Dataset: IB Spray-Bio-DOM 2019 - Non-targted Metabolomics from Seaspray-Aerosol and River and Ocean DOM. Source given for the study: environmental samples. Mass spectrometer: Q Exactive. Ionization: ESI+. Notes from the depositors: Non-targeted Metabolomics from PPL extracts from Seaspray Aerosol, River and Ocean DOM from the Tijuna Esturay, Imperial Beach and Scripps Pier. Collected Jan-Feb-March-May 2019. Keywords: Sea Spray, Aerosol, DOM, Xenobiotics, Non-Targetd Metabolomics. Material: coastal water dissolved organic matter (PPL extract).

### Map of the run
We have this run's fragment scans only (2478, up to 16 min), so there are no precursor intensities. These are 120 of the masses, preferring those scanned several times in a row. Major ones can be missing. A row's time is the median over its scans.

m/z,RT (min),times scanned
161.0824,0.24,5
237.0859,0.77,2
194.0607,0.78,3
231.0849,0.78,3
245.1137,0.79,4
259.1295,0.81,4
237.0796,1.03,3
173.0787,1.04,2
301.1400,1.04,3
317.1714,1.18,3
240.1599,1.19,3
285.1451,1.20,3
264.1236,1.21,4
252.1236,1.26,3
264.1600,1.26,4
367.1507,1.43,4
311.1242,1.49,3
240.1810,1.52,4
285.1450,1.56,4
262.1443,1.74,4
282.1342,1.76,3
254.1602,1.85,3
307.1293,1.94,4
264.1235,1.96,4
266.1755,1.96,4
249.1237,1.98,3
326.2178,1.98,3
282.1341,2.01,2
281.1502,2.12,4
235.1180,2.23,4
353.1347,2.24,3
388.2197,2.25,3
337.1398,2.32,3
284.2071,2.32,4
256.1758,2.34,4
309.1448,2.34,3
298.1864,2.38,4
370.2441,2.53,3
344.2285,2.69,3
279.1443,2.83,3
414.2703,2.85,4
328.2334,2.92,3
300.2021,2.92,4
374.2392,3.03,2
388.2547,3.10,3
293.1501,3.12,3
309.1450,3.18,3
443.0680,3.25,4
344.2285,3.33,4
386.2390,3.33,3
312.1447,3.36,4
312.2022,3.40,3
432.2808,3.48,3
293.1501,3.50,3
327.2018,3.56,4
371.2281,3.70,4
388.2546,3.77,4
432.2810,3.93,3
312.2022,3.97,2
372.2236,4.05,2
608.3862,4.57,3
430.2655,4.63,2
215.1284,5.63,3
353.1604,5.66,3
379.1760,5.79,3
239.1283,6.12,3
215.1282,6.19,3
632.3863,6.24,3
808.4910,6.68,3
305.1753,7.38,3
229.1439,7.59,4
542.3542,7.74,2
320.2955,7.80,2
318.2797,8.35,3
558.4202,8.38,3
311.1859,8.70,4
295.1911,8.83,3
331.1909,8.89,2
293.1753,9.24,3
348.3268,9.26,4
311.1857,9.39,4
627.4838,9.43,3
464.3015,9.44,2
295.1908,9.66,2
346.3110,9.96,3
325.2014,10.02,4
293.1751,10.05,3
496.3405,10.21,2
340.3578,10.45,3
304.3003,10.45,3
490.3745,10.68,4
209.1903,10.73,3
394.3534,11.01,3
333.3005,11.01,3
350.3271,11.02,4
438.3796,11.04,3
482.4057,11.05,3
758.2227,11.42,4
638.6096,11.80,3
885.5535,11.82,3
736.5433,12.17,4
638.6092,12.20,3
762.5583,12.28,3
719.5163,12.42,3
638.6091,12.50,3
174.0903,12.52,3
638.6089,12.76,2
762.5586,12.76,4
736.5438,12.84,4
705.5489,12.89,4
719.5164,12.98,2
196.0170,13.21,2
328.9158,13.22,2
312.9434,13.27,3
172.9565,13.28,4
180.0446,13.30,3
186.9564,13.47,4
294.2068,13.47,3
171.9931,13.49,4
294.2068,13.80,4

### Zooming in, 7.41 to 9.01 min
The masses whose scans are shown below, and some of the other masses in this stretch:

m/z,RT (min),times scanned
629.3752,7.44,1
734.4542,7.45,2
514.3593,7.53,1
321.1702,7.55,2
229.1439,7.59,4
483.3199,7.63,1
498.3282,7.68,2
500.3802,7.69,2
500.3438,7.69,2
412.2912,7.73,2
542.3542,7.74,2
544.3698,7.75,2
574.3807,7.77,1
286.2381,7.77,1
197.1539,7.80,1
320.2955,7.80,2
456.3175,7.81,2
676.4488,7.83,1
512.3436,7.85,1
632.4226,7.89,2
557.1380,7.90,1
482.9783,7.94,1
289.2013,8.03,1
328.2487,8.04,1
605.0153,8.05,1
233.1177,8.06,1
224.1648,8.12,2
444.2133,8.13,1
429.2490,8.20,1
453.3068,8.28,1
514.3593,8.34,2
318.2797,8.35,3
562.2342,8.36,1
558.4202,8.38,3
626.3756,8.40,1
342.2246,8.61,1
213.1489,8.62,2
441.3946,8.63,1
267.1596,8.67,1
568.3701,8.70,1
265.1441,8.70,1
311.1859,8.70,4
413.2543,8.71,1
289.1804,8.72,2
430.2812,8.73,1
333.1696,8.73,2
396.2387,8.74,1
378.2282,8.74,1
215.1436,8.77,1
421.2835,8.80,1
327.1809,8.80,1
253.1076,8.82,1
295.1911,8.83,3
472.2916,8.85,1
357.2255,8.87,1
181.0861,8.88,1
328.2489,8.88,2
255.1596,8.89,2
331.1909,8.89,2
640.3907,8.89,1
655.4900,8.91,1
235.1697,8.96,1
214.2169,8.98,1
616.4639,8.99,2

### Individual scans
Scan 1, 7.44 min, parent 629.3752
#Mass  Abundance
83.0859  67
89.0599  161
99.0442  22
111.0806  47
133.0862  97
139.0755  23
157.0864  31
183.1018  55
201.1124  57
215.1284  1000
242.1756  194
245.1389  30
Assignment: Best ion formula, uncertain: C29H57O14+.
Peaks: 215.1284 = C11H19O4+; 201.1124 = C10H17O4+; 183.1018 = C10H15O3+; 111.0806 = C7H11O+; 89.0599 = C4H9O2+; 83.0859 = C6H11+

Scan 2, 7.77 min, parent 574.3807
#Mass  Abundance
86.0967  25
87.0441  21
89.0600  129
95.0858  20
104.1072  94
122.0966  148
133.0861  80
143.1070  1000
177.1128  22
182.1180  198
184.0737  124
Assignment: Tentatively CCCCCC(=O)OCCOCCOCCOCCOCCOCCOCCOCCOCCOCCO (C26H52O12, [M+NH4]+). Likely class: Fatty Acyls.
Peaks: 182.1180 = C10H16NO2+; 143.1070 = C8H15O2+; 89.0600 = C4H9O2+
Ranked candidates for C26H52O12 [M+NH4]+: CCCCCC(=O)OCCOCCOCCOCCOCCOCCOCCOCCOCCOCCO: 70%; other: 30%

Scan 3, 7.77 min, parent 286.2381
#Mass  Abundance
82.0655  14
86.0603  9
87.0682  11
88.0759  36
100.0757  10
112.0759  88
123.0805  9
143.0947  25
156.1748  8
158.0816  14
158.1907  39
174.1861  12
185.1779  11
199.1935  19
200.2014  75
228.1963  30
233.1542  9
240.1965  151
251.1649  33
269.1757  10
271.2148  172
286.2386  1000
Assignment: Best ion formula, uncertain: C16H32NO3+.
Peaks: 286.2386 = precursor; 240.1965 = C14H26NO2+; 228.1963 = C13H26NO2+; 200.2014 = C12H26NO+; 174.1861 = C10H24NO+; 158.1907 = C10H24N+; 158.0816 = C7H12NO3+; 156.1748 = C10H22N+; 123.0805 = C8H11O+; 112.0759 = C6H10NO+; 100.0757 = C5H10NO+; 88.0759 = C4H10NO+; 86.0603 = C4H8NO+; 82.0655 = C5H8N+

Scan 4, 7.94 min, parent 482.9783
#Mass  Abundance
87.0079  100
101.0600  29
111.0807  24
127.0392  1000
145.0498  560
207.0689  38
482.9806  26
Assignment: By mass alone: 145.0498 C6H9O4+, 127.0392 C6H7O3+, 87.0079 C3H3O3+.

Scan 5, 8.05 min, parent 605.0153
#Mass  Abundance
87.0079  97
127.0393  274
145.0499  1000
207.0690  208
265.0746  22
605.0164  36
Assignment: By mass alone: 145.0499 C6H9O4+, 127.0393 C6H7O3+, 87.0079 C3H3O3+.

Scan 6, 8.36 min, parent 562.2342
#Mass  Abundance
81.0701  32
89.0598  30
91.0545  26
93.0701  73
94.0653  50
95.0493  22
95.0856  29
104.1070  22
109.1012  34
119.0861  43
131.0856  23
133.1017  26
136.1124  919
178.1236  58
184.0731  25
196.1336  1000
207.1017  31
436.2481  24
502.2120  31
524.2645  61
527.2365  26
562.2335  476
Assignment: By mass alone: 136.1124 C9H14N+, 93.0701 C7H9+.

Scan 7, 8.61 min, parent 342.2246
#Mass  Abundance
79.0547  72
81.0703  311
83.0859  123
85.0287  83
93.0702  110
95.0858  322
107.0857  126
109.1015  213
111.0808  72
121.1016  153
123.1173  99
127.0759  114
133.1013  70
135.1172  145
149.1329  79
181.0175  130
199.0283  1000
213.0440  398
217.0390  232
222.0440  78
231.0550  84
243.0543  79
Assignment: By mass alone: 149.1329 C11H17+, 135.1172 C10H15+, 127.0759 C7H11O2+, 123.1173 C9H15+, 121.1016 C9H13+, 111.0808 C7H11O+, 109.1015 C8H13+, 107.0857 C8H11+, 95.0858 C7H11+, 93.0702 C7H9+, 85.0287 C4H5O2+, 83.0859 C6H11+, 81.0703 C6H9+, 79.0547 C6H7+.

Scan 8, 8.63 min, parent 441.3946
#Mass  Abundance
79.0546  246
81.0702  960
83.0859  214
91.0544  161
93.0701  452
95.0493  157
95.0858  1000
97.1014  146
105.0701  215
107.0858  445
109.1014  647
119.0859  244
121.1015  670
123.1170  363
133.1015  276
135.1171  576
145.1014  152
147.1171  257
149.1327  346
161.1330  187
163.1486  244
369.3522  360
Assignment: Likely formula C27H52O4 ([M+H]+, ion C27H53O4+).
Peaks: 369.3522 = C27H45+; 163.1486 = C12H19+; 161.1330 = C12H17+; 149.1327 = C11H17+; 147.1171 = C11H15+; 145.1014 = C11H13+; 135.1171 = C10H15+; 123.1170 = C9H15+; 121.1015 = C9H13+; 119.0859 = C9H11+; 109.1014 = C8H13+; 107.0858 = C8H11+; 105.0701 = C8H9+; 97.1014 = C7H13+; 95.0858 = C7H11+; 95.0493 = C6H7O+; 93.0701 = C7H9+; 91.0544 = C7H7+; 83.0859 = C6H11+; 81.0702 = C6H9+; 79.0546 = C6H7+

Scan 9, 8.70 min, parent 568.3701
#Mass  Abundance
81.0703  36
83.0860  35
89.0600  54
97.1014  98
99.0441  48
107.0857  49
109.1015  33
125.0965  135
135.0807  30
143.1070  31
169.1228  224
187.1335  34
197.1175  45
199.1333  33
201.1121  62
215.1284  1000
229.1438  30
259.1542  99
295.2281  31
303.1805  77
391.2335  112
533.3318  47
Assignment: Likely formula C27H50O11 ([M+NH4]+, ion C27H54NO11+).
Peaks: 533.3318 = C27H49O10+; 391.2335 = C19H35O8+; 303.1805 = C15H27O6+; 259.1542 = C13H23O5+; 215.1284 = C11H19O4+; 201.1121 = C10H17O4+; 197.1175 = C11H17O3+; 169.1228 = C10H17O2+; 125.0965 = C8H13O+; 107.0857 = C8H11+; 99.0441 = C5H7O2+; 97.1014 = C7H13+; 89.0600 = C4H9O2+

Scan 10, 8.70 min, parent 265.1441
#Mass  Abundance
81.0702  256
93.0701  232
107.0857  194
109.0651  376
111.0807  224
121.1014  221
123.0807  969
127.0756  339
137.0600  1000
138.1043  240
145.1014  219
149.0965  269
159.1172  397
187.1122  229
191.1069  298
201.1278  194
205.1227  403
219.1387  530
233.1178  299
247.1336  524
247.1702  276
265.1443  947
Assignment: Level 3: related to the [M+H]+ ion of 1,2-Dihydro-alpha-santonin, CC1=C2C3OC(=O)C(C)C3CCC2(C)CCC1=O, with +O (+15.9949 Da). 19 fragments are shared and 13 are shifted. So [M+H]+ of C15H20O4. The formula is firmer than the structure.
Peaks: 265.1443 = precursor; 247.1336 = C15H19O3+; 219.1387 = C14H19O2+; 205.1227 = C13H17O2+; 201.1278 = C14H17O+; 191.1069 = C12H15O2+; 159.1172 = C12H15+; 149.0965 = C10H13O+; 145.1014 = C11H13+; 137.0600 = C8H9O2+; 127.0756 = C7H11O2+; 123.0807 = C8H11O+; 121.1014 = C9H13+; 111.0807 = C7H11O+; 109.0651 = C7H9O+; 107.0857 = C8H11+; 93.0701 = C7H9+; 81.0702 = C6H9+

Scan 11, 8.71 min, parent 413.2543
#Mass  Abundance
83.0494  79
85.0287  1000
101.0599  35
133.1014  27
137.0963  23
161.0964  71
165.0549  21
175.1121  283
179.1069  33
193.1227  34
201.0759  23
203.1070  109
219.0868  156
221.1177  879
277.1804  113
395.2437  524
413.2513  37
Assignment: Best ion formula, uncertain: C22H37O7+.
Peaks: 413.2513 = precursor; 395.2437 = C22H35O6+; 277.1804 = C17H25O3+; 221.1177 = C13H17O3+; 219.0868 = C9H15O6+; 203.1070 = C13H15O2+; 175.1121 = C12H15O+; 161.0964 = C11H13O+; 85.0287 = C4H5O2+; 83.0494 = C5H7O+

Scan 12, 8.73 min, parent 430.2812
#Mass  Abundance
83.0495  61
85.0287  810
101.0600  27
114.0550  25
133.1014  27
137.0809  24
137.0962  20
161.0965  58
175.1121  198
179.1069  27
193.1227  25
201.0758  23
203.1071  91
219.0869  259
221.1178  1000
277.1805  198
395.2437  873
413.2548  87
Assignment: The ion is C22H40NO7+.
Peaks: 413.2548 = C22H37O7+; 395.2437 = C22H35O6+; 221.1178 = C13H17O3+; 219.0869 = C9H15O6+; 203.1071 = C13H15O2+; 175.1121 = C12H15O+; 161.0965 = C11H13O+; 85.0287 = C4H5O2+; 83.0495 = C5H7O+

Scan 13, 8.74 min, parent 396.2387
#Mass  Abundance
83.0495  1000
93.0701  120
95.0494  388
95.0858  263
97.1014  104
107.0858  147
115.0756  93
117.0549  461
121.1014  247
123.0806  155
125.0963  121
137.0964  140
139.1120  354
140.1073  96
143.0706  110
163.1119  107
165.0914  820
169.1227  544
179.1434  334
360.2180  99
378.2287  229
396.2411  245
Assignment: The ion is C21H34NO6+.
Peaks: 396.2411 = precursor; 378.2287 = C21H32NO5+; 360.2180 = C21H30NO4+; 179.1434 = C12H19O+; 169.1227 = C10H17O2+; 165.0914 = C10H13O2+; 163.1119 = C11H15O+; 143.0706 = C7H11O3+; 140.1073 = C8H14NO+; 139.1120 = C9H15O+; 137.0964 = C9H13O+; 125.0963 = C8H13O+; 123.0806 = C8H11O+; 121.1014 = C9H13+; 117.0549 = C5H9O3+; 115.0756 = C6H11O2+; 107.0858 = C8H11+; 97.1014 = C7H13+; 95.0858 = C7H11+; 95.0494 = C6H7O+; 93.0701 = C7H9+; 83.0495 = C5H7O+

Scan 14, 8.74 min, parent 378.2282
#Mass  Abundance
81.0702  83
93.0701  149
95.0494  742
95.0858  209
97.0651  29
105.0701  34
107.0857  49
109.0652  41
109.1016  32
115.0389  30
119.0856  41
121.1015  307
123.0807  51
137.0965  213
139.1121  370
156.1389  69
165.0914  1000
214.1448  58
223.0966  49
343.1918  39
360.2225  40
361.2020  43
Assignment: The ion is C21H32NO5+.
Peaks: 361.2020 = C21H29O5+; 223.0966 = C12H15O4+; 214.1448 = C11H20NO3+; 165.0914 = C10H13O2+; 156.1389 = C9H18NO+; 139.1121 = C9H15O+; 137.0965 = C9H13O+; 123.0807 = C8H11O+; 121.1015 = C9H13+; 119.0856 = C9H11+; 109.0652 = C7H9O+; 107.0857 = C8H11+; 95.0858 = C7H11+; 95.0494 = C6H7O+; 93.0701 = C7H9+; 81.0702 = C6H9+

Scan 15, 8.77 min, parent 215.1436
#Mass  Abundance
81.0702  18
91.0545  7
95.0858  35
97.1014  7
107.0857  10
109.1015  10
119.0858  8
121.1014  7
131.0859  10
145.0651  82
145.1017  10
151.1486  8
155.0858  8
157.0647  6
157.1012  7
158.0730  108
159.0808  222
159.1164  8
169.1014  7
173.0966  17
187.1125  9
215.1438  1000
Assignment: The ion is C15H19O+.
Peaks: 215.1438 = precursor; 187.1125 = C13H15O+; 173.0966 = C12H13O+; 159.0808 = C11H11O+; 158.0730 = C11H10O+•; 145.1017 = C11H13+; 145.0651 = C10H9O+; 131.0859 = C10H11+; 109.1015 = C8H13+; 107.0857 = C8H11+; 95.0858 = C7H11+; 81.0702 = C6H9+

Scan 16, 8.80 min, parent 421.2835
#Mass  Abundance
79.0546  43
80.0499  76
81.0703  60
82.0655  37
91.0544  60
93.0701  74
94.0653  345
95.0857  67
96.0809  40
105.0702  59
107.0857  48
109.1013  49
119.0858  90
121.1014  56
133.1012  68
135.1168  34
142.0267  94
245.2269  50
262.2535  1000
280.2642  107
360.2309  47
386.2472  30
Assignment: Likely formula C20H41N2O5P ([M+H]+, ion C20H42N2O5P+). Likely class: Organic phosphoric acids and derivatives.
Peaks: 360.2309 = C18H35NO4P+; 280.2642 = C18H34NO+; 262.2535 = C18H32N+; 245.2269 = C18H29+; 142.0267 = C2H9NO4P+; 121.1014 = C9H13+; 119.0858 = C9H11+; 109.1013 = C8H13+; 107.0857 = C8H11+; 105.0702 = C8H9+; 95.0857 = C7H11+; 94.0653 = C6H8N+; 93.0701 = C7H9+; 91.0544 = C7H7+; 81.0703 = C6H9+; 80.0499 = C5H6N+; 79.0546 = C6H7+
Ranked candidates for C20H41N2O5P [M+H]+: CCCCCCCCCC=CCCC=CC(O)C(N)COP(=O)(O)OCCN (in silico): 16%; other: 84%

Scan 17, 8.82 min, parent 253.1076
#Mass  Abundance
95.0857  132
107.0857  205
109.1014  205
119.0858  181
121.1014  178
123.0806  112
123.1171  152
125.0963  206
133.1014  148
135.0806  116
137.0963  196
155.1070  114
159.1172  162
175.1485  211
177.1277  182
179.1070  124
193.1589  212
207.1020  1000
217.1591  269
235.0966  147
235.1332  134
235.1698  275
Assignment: The ion is C13H17O5+.
Peaks: 235.0966 = C13H15O4+; 207.1020 = C12H15O3+; 179.1070 = C11H15O2+; 155.1070 = C9H15O2+; 137.0963 = C9H13O+; 135.0806 = C9H11O+; 125.0963 = C8H13O+; 123.1171 = C9H15+; 123.0806 = C8H11O+; 121.1014 = C9H13+; 119.0858 = C9H11+; 109.1014 = C8H13+; 107.0857 = C8H11+; 95.0857 = C7H11+

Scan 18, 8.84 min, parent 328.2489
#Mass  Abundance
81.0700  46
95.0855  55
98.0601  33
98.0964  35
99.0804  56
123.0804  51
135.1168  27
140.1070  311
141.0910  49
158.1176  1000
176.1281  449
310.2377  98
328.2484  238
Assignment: C18H33NO4, [M+H]+: CC(C)CC1NC(=O)CCCCCCCC(C)OC(=O)CC1O or an isomer (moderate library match).
Peaks: 328.2484 = precursor; 310.2377 = C18H32NO3+; 176.1281 = C8H18NO3+; 158.1176 = C8H16NO2+; 140.1070 = C8H14NO+; 135.1168 = C10H15+; 123.0804 = C8H11O+

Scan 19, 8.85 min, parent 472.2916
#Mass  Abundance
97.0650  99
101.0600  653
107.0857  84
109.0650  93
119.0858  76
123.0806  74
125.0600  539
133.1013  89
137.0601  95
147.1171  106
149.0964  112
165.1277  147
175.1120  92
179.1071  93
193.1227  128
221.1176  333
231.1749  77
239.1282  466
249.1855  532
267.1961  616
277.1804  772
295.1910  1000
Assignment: Likely formula C24H38O8 ([M+NH4]+, ion C24H42NO8+).
Peaks: 295.1910 = C17H27O4+; 277.1804 = C17H25O3+; 267.1961 = C16H27O3+; 249.1855 = C16H25O2+; 239.1282 = C13H19O4+; 231.1749 = C16H23O+; 221.1176 = C13H17O3+; 193.1227 = C12H17O2+; 179.1071 = C11H15O2+; 175.1120 = C12H15O+; 165.1277 = C11H17O+; 149.0964 = C10H13O+; 147.1171 = C11H15+; 137.0601 = C8H9O2+; 125.0600 = C7H9O2+; 123.0806 = C8H11O+; 119.0858 = C9H11+; 109.0650 = C7H9O+; 107.0857 = C8H11+; 101.0600 = C5H9O2+; 97.0650 = C6H9O+

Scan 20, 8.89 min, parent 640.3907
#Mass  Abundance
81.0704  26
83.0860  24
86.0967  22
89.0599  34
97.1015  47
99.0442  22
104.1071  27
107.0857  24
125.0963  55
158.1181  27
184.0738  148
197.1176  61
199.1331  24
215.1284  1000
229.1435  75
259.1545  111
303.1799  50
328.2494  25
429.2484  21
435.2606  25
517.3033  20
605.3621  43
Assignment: Likely formula C30H54O13 ([M+NH4]+, ion C30H58NO13+). Likely class: Carboxylic acids and derivatives.
Peaks: 303.1799 = C15H27O6+; 259.1545 = C13H23O5+; 229.1435 = C12H21O4+; 215.1284 = C11H19O4+; 197.1176 = C11H17O3+; 125.0963 = C8H13O+; 97.1015 = C7H13+

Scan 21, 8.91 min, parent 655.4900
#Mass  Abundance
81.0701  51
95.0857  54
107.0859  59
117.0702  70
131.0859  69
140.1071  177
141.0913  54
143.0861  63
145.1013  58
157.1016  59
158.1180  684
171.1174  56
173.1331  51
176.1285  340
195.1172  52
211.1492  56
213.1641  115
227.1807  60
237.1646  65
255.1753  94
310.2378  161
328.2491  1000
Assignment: Appears at about the same time as scan 18, and the two masses fit one molecule, C18H33NO4, as [M+H]+ there and [2M+H]+ here. So this ion is probably C36H67N2O8+.
Peaks: 328.2491 = C18H34NO4+; 310.2378 = C18H32NO3+; 255.1753 = C18H23O+; 237.1646 = C18H21+; 227.1807 = C17H23+; 213.1641 = C16H21+; 211.1492 = C16H19+; 195.1172 = C15H15+; 176.1285 = C8H18NO3+; 173.1331 = C13H17+; 171.1174 = C13H15+; 158.1180 = C8H16NO2+; 157.1016 = C12H13+; 145.1013 = C11H13+; 143.0861 = C11H11+; 141.0913 = C8H13O2+; 140.1071 = C8H14NO+; 131.0859 = C10H11+; 117.0702 = C9H9+; 107.0859 = C8H11+; 95.0857 = C7H11+; 81.0701 = C6H9+

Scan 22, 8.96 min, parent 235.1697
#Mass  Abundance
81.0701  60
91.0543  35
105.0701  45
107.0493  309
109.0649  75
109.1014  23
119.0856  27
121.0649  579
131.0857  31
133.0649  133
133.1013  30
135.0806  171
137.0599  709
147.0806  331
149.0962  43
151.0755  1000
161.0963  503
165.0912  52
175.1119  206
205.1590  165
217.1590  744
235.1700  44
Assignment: The ion is C15H23O2+.
Peaks: 235.1700 = precursor; 217.1590 = C15H21O+; 205.1590 = C14H21O+; 175.1119 = C12H15O+; 165.0912 = C10H13O2+; 161.0963 = C11H13O+; 151.0755 = C9H11O2+; 149.0962 = C10H13O+; 147.0806 = C10H11O+; 137.0599 = C8H9O2+; 135.0806 = C9H11O+; 133.0649 = C9H9O+; 121.0649 = C8H9O+; 109.0649 = C7H9O+; 107.0493 = C7H7O+; 105.0701 = C8H9+; 81.0701 = C6H9+

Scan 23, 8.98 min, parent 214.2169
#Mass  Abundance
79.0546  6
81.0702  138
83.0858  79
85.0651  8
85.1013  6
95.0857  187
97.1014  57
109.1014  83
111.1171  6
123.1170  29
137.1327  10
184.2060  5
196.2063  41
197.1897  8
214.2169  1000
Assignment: The ion is C13H28NO+.
Peaks: 214.2169 = precursor; 197.1897 = C13H25O+; 196.2063 = C13H26N+; 137.1327 = C10H17+; 109.1014 = C8H13+; 97.1014 = C7H13+; 95.0857 = C7H11+; 85.0651 = C5H9O+; 83.0858 = C6H11+; 81.0702 = C6H9+

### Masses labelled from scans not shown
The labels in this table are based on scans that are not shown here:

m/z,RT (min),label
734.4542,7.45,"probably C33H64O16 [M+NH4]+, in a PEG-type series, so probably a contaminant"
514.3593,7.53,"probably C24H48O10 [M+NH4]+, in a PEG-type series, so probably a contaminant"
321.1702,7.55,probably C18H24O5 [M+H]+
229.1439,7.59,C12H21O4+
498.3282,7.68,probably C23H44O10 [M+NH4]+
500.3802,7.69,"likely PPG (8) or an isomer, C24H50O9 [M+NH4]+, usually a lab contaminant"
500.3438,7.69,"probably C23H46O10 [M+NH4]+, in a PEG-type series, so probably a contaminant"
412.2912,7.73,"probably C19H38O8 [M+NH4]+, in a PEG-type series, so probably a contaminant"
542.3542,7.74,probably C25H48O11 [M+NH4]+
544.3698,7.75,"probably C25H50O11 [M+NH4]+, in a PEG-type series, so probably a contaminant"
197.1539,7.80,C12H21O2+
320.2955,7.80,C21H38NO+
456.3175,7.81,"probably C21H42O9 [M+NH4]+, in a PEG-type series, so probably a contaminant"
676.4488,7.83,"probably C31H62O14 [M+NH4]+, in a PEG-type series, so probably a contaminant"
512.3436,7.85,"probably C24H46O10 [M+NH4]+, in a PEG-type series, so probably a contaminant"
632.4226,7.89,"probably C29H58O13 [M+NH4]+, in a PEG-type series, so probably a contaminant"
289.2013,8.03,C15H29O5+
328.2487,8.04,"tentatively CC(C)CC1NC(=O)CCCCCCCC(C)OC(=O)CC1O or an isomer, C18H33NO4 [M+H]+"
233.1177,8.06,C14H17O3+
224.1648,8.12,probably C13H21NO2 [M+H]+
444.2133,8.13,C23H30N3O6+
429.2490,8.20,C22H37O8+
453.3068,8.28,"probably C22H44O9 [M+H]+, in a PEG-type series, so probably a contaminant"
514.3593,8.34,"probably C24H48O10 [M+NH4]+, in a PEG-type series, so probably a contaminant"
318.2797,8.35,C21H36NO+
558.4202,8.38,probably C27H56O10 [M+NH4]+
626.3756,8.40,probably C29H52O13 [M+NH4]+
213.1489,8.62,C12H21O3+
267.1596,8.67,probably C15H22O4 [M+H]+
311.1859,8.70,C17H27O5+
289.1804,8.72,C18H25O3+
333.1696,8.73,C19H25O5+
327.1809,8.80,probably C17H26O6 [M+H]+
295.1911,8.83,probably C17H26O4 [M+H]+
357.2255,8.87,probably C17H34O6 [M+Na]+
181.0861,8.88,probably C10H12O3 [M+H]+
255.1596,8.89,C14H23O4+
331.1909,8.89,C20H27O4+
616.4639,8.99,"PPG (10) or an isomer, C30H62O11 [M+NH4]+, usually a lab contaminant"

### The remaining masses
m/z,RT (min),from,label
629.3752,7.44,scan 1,tentatively C29H57O14+
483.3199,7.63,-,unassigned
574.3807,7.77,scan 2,"tentatively CCCCCC(=O)OCCOCCOCCOCCOCCOCCOCCOCCOCCOCCO, C26H52O12 [M+NH4]+, usually a lab contaminant"
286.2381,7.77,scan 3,tentatively C16H32NO3+
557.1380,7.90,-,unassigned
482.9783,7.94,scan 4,unassigned
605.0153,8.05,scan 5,unassigned
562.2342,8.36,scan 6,unassigned
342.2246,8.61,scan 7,unassigned
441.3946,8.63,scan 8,probably C27H52O4 [M+H]+
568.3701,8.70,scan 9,probably C27H50O11 [M+NH4]+
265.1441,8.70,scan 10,probably C15H20O4 [M+H]+
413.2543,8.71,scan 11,tentatively C22H37O7+
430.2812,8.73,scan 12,C22H40NO7+
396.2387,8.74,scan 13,C21H34NO6+
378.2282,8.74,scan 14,C21H32NO5+
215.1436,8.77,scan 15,C15H19O+
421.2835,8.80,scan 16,probably C20H41N2O5P [M+H]+
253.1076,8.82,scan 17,C13H17O5+
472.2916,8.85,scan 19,probably C24H38O8 [M+NH4]+
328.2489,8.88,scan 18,"tentatively CC(C)CC1NC(=O)CCCCCCCC(C)OC(=O)CC1O or an isomer, C18H33NO4 [M+H]+"
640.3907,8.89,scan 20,probably C30H54O13 [M+NH4]+
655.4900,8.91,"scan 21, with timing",probably [2M+H]+ of the molecule that gives 328.2489 (tentatively CC(C)CC1NC(=O)CCCCCCCC(C)OC(=O)CC1O or an isomer)
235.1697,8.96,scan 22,C15H23O2+
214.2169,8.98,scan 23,C13H28NO+

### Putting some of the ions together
- At 8.88 min, 2 masses probably come from one molecule, tentatively CC(C)CC1NC(=O)CCCCCCCC(C)OC(=O)CC1O or an isomer (C18H33NO4): 328.2489 [M+H]+ and 655.4900 [2M+H]+.